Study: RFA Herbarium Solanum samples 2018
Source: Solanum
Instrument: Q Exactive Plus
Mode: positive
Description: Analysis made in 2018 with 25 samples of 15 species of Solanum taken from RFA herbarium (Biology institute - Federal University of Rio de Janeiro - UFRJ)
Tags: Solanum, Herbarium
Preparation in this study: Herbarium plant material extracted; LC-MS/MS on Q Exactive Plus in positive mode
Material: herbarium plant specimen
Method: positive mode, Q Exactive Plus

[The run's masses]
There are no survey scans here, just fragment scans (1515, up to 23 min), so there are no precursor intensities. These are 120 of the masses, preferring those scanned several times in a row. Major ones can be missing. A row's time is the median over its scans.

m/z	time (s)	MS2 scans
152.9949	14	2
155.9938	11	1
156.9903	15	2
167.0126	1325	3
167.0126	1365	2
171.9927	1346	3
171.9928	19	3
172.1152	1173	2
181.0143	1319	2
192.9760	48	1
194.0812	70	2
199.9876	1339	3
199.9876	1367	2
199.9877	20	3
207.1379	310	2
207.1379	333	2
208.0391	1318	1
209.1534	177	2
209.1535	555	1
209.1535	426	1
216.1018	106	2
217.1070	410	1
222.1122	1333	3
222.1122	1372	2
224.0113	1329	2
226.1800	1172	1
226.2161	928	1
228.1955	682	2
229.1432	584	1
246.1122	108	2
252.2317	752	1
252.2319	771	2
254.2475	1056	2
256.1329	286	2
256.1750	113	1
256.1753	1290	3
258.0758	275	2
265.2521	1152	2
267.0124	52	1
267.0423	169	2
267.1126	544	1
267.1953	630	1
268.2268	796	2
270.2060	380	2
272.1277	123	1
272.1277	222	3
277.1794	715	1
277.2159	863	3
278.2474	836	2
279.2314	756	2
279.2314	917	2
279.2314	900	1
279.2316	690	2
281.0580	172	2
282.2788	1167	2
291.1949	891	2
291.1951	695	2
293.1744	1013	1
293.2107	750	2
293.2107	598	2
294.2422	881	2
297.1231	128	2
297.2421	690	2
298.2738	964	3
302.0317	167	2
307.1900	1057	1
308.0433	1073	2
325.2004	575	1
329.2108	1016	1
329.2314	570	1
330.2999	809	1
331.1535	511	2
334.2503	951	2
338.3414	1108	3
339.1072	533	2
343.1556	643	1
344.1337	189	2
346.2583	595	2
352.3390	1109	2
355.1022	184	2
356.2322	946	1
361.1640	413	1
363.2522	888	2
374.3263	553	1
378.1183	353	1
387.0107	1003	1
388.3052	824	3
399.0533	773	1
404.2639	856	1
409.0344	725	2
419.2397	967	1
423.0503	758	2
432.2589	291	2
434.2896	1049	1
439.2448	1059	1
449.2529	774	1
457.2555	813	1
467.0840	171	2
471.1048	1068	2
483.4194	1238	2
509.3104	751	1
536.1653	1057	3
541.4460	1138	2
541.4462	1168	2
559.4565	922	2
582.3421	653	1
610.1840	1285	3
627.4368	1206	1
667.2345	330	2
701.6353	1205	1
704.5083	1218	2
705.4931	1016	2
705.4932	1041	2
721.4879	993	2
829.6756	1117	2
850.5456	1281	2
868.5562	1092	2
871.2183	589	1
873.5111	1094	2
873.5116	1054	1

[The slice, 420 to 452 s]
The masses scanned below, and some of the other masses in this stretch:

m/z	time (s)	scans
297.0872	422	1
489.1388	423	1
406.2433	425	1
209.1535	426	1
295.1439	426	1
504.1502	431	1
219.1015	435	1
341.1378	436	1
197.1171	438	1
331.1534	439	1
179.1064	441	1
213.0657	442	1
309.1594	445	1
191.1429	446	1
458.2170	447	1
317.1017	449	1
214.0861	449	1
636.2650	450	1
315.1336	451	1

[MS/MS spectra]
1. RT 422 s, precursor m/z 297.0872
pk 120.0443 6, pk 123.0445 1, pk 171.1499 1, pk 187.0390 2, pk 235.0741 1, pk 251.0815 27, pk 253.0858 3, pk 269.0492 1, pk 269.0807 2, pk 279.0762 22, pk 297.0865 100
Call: C16H13N2O4+; most likely C16H12N2O4 as [M+H]+. No structure assigned. Estimated probability 0.88.
Chance of each structure for C16H12N2O4 [M+H]+:
Oc1cc2[nH]cc(-c3c[nH]c4cc(O)c(O)cc34)c2cc1O, p=22%
2-(5,6-dihydroxy-1H-indol-2-yl)-1H-indole-5,6-diol, Oc1cc2cc(-c3cc4cc(O)c(O)cc4[nH]3)[nH]c2cc1O, p=4%
other, p=74%
Annotated peaks:
120.0443 C7H6NO+
187.0390 C11H7O3+
251.0815 C15H11N2O2+
279.0762 C16H11N2O3+
297.0865 precursor

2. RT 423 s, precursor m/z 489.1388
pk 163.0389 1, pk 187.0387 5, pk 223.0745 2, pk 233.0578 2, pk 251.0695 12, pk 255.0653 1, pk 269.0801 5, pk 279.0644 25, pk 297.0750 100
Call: C24H25O11+; most likely C24H24O11 as [M+H]+. No structure assigned. Estimated probability 0.70.
Annotated peaks:
187.0387 C11H7O3+
251.0695 C16H11O3+
269.0801 C16H13O4+
279.0644 C17H11O4+
297.0750 C17H13O5+

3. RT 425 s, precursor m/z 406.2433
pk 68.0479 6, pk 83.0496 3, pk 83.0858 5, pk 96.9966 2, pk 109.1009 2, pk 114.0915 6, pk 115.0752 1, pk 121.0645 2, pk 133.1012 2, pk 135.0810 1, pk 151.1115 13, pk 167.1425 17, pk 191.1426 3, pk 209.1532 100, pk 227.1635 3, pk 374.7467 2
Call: The ion is C19H36NO8+. Estimated probability 1.00.
Annotated peaks:
83.0858 C6H11+
151.1115 C10H15O+
167.1425 C11H19O+
209.1532 C13H21O2+

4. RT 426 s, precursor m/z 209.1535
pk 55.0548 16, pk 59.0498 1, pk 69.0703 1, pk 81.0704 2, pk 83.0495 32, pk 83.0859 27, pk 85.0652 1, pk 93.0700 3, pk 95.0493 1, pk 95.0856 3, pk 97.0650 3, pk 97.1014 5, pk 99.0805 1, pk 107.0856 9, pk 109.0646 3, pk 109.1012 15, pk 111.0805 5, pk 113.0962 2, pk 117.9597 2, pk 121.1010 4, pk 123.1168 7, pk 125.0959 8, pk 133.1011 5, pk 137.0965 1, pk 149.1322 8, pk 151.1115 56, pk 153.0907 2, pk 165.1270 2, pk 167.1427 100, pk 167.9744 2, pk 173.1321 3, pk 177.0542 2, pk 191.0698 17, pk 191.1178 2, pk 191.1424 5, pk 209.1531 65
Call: The ion is C13H21O2+. Estimated probability 1.00.
Annotated peaks:
55.0548 C4H7+
83.0495 C5H7O+
83.0859 C6H11+
97.1014 C7H13+
107.0856 C8H11+
109.1012 C8H13+
111.0805 C7H11O+
121.1010 C9H13+
123.1168 C9H15+
125.0959 C8H13O+
133.1011 C10H13+
149.1322 C11H17+
151.1115 C10H15O+
167.1427 C11H19O+
191.1424 C13H19O+
209.1531 precursor

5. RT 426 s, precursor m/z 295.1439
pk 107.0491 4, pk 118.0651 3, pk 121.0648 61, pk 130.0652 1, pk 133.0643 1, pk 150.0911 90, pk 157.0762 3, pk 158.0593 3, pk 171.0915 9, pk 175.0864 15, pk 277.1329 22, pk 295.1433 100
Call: C18H19N2O2+; most likely C18H18N2O2 as [M+H]+. No structure assigned. Estimated probability 0.91.
Chance of each structure for C18H18N2O2 [M+H]+:
O=C(CNCCc1ccc(O)cc1)c1c[nH]c2ccccc12 (in silico), p=22%
other, p=78%
Annotated peaks:
107.0491 C7H7O+
121.0648 C8H9O+
150.0911 C9H12NO+
171.0915 C11H11N2+
175.0864 C10H11N2O+
277.1329 C18H17N2O+
295.1433 precursor

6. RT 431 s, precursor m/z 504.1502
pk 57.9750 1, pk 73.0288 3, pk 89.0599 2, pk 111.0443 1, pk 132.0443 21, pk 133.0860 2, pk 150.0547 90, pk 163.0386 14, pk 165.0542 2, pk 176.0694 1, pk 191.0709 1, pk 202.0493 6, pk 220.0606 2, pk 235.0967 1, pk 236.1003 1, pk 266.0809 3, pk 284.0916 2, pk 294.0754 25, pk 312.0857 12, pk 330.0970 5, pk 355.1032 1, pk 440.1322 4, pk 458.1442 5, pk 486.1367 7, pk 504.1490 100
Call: Best formula C24H25NO11 as [M+H]+; not identified further.
Annotated peaks:
132.0443 C8H6NO+
150.0547 C8H8NO2+
163.0386 C9H7O3+
202.0493 C11H8NO3+
294.0754 C17H12NO4+
312.0857 C17H14NO5+
330.0970 C17H16NO6+
458.1442 C23H24NO9+
504.1490 precursor

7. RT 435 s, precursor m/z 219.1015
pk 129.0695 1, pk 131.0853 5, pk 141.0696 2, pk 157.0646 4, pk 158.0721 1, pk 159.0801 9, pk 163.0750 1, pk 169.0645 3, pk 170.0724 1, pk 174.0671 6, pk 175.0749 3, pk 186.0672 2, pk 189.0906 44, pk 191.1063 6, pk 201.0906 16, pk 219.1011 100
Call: The ion is C13H15O3+. Estimated probability 1.00.
Annotated peaks:
131.0853 C10H11+
157.0646 C11H9O+
159.0801 C11H11O+
169.0645 C12H9O+
174.0671 C11H10O2+•
175.0749 C11H11O2+
189.0906 C12H13O2+
191.1063 C12H15O2+
201.0906 C13H13O2+
219.1011 precursor

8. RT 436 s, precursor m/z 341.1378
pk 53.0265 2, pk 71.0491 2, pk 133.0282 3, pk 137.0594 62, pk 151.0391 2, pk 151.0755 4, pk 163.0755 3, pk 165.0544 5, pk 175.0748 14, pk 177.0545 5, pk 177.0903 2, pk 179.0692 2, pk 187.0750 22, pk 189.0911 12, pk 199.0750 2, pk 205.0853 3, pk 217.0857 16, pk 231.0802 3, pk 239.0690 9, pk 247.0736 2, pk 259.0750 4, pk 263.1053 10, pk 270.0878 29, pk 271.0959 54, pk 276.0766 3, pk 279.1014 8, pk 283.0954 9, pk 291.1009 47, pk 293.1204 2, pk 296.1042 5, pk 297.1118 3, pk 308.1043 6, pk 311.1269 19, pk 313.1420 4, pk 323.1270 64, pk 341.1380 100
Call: The ion is C20H21O5+. Estimated probability 1.00.
Annotated peaks:
133.0282 C8H5O2+
137.0594 C8H9O2+
151.0755 C9H11O2+
163.0755 C10H11O2+
165.0544 C9H9O3+
175.0748 C11H11O2+
177.0545 C10H9O3+
187.0750 C12H11O2+
189.0911 C12H13O2+
205.0853 C12H13O3+
217.0857 C13H13O3+
231.0802 C17H11O+
259.0750 C18H11O2+
270.0878 C16H14O4+•
271.0959 C16H15O4+
279.1014 C18H15O3+
283.0954 C17H15O4+
291.1009 C19H15O3+
297.1118 C18H17O4+
311.1269 C19H19O4+
323.1270 C20H19O4+
341.1380 precursor

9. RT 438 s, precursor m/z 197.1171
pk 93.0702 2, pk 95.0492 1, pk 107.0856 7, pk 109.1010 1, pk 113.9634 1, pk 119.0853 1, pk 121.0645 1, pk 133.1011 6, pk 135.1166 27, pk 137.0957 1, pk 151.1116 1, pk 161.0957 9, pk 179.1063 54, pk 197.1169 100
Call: [M+H]+ of Loliolide (C11H16O3); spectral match. C1C(O)CC(C)(C)C2=CC(=O)OC12C.
Annotated peaks:
93.0702 C7H9+
95.0492 C6H7O+
107.0856 C8H11+
109.1010 C8H13+
119.0853 C9H11+
121.0645 C8H9O+
133.1011 C10H13+
135.1166 C10H15+
137.0957 C9H13O+
151.1116 C10H15O+
161.0957 C11H13O+
179.1063 C11H15O2+
197.1169 precursor

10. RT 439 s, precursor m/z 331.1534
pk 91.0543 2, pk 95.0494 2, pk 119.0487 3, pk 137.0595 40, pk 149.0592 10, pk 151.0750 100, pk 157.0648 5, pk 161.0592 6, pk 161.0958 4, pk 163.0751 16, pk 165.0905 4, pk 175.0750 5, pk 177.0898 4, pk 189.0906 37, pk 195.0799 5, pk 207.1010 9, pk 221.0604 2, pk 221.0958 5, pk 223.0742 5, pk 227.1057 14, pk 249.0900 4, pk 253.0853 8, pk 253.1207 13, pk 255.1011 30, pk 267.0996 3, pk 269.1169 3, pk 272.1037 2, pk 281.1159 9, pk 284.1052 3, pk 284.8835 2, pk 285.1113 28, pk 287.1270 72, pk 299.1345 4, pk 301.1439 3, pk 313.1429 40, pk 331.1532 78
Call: The ion is C19H23O5+. Estimated probability 1.00.
Annotated peaks:
137.0595 C8H9O2+
149.0592 C9H9O2+
151.0750 C9H11O2+
157.0648 C11H9O+
161.0592 C10H9O2+
163.0751 C10H11O2+
165.0905 C10H13O2+
175.0750 C11H11O2+
189.0906 C12H13O2+
195.0799 C14H11O+
207.1010 C12H15O3+
221.0958 C16H13O+
227.1057 C15H15O2+
253.0853 C16H13O3+
255.1011 C16H15O3+
285.1113 C17H17O4+
287.1270 C17H19O4+
313.1429 C19H21O4+
331.1532 precursor

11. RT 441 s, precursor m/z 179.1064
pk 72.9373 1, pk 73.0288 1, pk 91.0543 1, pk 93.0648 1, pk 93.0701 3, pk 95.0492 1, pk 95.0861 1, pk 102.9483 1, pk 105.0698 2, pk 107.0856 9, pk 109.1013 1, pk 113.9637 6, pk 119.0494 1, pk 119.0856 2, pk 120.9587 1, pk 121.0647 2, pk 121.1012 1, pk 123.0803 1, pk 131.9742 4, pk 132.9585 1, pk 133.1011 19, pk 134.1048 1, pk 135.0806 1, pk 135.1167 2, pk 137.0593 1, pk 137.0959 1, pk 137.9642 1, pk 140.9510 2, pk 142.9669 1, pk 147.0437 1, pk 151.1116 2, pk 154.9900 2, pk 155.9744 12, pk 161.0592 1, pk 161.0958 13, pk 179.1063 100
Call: Comes out with scan 9, and together they fit one molecule, C11H16O3, as [M+H]+ there and [M+H-H2O]+ here. The ion is then C11H15O2+.
Annotated peaks:
91.0543 C7H7+
93.0701 C7H9+
95.0492 C6H7O+
95.0861 C7H11+
105.0698 C8H9+
107.0856 C8H11+
109.1013 C8H13+
119.0856 C9H11+
121.0647 C8H9O+
133.1011 C10H13+
135.1167 C10H15+
137.0593 C8H9O2+
137.0959 C9H13O+
151.1116 C10H15O+
161.0958 C11H13O+
179.1063 precursor

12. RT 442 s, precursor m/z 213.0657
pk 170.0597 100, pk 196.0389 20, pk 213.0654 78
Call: Tentatively 4-Amino-1,8-naphthalimide, Nc1ccc2c3c(cccc13)C(=O)NC2=O (C12H8N2O2, [M+H]+). Estimated probability 0.51.
Chance of each structure for C12H8N2O2 [M+H]+:
4-Amino-1,8-naphthalimide, Nc1ccc2c3c(cccc13)C(=O)NC2=O, p=51%
other, p=49%
Annotated peaks:
170.0597 C11H8NO+
213.0654 precursor

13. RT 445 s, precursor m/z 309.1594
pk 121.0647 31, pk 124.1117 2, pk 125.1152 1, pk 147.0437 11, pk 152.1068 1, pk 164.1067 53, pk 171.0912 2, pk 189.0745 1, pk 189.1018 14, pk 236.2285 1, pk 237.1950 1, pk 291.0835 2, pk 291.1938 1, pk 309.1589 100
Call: C19H21N2O2+; most likely C19H20N2O2 as [M+H]+. No structure assigned. Estimated probability 0.93.
Annotated peaks:
121.0647 C8H9O+
147.0437 C9H7O2+
164.1067 C10H14NO+
171.0912 C11H11N2+
189.1018 C11H13N2O+
309.1589 precursor

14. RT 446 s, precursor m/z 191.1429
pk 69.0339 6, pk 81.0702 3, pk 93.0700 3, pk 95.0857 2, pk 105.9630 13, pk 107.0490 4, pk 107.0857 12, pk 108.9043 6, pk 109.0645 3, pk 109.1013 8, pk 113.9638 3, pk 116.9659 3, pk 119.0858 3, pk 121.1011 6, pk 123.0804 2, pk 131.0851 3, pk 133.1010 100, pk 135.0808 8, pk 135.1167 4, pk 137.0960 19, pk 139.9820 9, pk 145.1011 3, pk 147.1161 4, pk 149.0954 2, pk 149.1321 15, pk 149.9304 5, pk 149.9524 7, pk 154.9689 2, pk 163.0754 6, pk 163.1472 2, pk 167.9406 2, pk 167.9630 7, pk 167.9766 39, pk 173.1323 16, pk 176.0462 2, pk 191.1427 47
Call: The ion is C13H19O+. Estimated probability 1.00.
Chance of each structure:
CC1=CC(=O)CC(C)(C)C1C=CC(C)O as [M+H-H2O]+, p=8%
4-(2,6,6-Trimethylcyclohexa-1,3-dienyl)but-3-en-2-one, CC(=O)C=CC1=C(C)C=CCC1(C)C as [M+H]+, p=5%
CC(=O)C=CC1C(C)=CCC(O)C1(C)C as [M+H-H2O]+, p=4%
Megastigmatrienone, C=CC=CC1C(C)=CC(=O)CC1(C)C as [M+H]+, p=3%
other, p=80%
Annotated peaks:
69.0339 C4H5O+
107.0490 C7H7O+
107.0857 C8H11+
109.1013 C8H13+
121.1011 C9H13+
133.1010 C10H13+
135.0808 C9H11O+
137.0960 C9H13O+
147.1161 C11H15+
149.1321 C11H17+
173.1323 C13H17+
191.1427 precursor

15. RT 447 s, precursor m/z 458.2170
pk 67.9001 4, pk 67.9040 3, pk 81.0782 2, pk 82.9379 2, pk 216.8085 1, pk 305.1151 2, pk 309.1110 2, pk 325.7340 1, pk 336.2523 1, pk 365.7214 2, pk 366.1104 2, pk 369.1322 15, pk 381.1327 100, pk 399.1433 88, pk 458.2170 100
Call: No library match. Tentative formulas, best first: C25H32NO7+ 0.84. Under C25H32NO7+: assigned ions: 399.1433 C22H23O7+, 381.1327 C22H21O6+, 369.1322 C21H21O6+. Neutral losses: C3H9N to 399.1433.

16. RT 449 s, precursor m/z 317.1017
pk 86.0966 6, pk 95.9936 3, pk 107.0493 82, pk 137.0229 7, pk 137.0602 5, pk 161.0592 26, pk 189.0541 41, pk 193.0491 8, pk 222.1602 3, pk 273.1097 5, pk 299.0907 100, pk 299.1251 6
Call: C17H17O6+; most likely C17H16O6 as [M+H]+. No structure assigned. Estimated probability 0.95.
Annotated peaks:
107.0493 C7H7O+
137.0229 C7H5O3+
137.0602 C8H9O2+
161.0592 C10H9O2+
189.0541 C11H9O3+
193.0491 C10H9O4+
299.0907 C17H15O5+

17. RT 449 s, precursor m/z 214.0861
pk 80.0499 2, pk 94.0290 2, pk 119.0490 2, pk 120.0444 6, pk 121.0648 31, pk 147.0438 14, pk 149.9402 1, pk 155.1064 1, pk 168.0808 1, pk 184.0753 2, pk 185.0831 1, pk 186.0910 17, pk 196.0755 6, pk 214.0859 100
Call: The ion is C13H12NO2+. Estimated probability 0.99.
Annotated peaks:
80.0499 C5H6N+
94.0290 C5H4NO+
119.0490 C8H7O+
120.0444 C7H6NO+
121.0648 C8H9O+
147.0438 C9H7O2+
184.0753 C12H10NO+
186.0910 C12H12NO+
196.0755 C13H10NO+
214.0859 precursor

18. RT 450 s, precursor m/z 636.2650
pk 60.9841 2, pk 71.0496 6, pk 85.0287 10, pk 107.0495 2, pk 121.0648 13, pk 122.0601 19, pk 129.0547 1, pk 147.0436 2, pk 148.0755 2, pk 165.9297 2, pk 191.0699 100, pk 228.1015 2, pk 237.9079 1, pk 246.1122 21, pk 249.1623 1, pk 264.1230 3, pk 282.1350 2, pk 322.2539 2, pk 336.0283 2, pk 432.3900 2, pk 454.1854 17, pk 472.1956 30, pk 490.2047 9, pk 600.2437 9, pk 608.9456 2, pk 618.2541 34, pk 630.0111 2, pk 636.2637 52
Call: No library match. Tentative formulas, best first: C31H42NO13+ 0.88. Under C31H42NO13+: fragment formulas: 618.2541 C31H40NO12+, 600.2437 C31H38NO11+, 472.1956 C25H30NO8+, 454.1854 C25H28NO7+, 246.1122 C14H16NO3+, 191.0699 C11H11O3+, 122.0601 C7H8NO+, 121.0648 C8H9O+, 85.0287 C4H5O2+, 71.0496 C4H7O+. Neutral losses: H2O to 618.2541.

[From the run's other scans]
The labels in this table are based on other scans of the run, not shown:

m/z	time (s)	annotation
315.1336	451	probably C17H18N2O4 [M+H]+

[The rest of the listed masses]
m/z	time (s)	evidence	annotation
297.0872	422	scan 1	probably C16H12N2O4 [M+H]+
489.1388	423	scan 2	probably C24H24O11 [M+H]+
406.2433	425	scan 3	C19H36NO8+
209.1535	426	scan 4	C13H21O2+
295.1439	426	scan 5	probably C18H18N2O2 [M+H]+
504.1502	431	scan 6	probably C24H25NO11 [M+H]+
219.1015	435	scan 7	C13H15O3+
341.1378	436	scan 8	C20H21O5+
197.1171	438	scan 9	putatively Loliolide, C11H16O3 [M+H]+
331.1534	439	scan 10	C19H23O5+
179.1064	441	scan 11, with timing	probably [M+H-H2O]+ of the molecule that gives 197.1171 (putatively Loliolide)
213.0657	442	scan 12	tentatively 4-Amino-1,8-naphthalimide, C12H8N2O2 [M+H]+
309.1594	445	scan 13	probably C19H20N2O2 [M+H]+
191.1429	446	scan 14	C13H19O+
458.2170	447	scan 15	unlabelled
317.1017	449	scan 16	probably C17H16O6 [M+H]+
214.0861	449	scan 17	C13H12NO2+
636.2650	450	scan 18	unlabelled

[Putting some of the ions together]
- At 438 s, 2 masses probably come from one molecule, putatively Loliolide (C11H16O3): 197.1171 [M+H]+ and 179.1064 [M+H-H2O]+.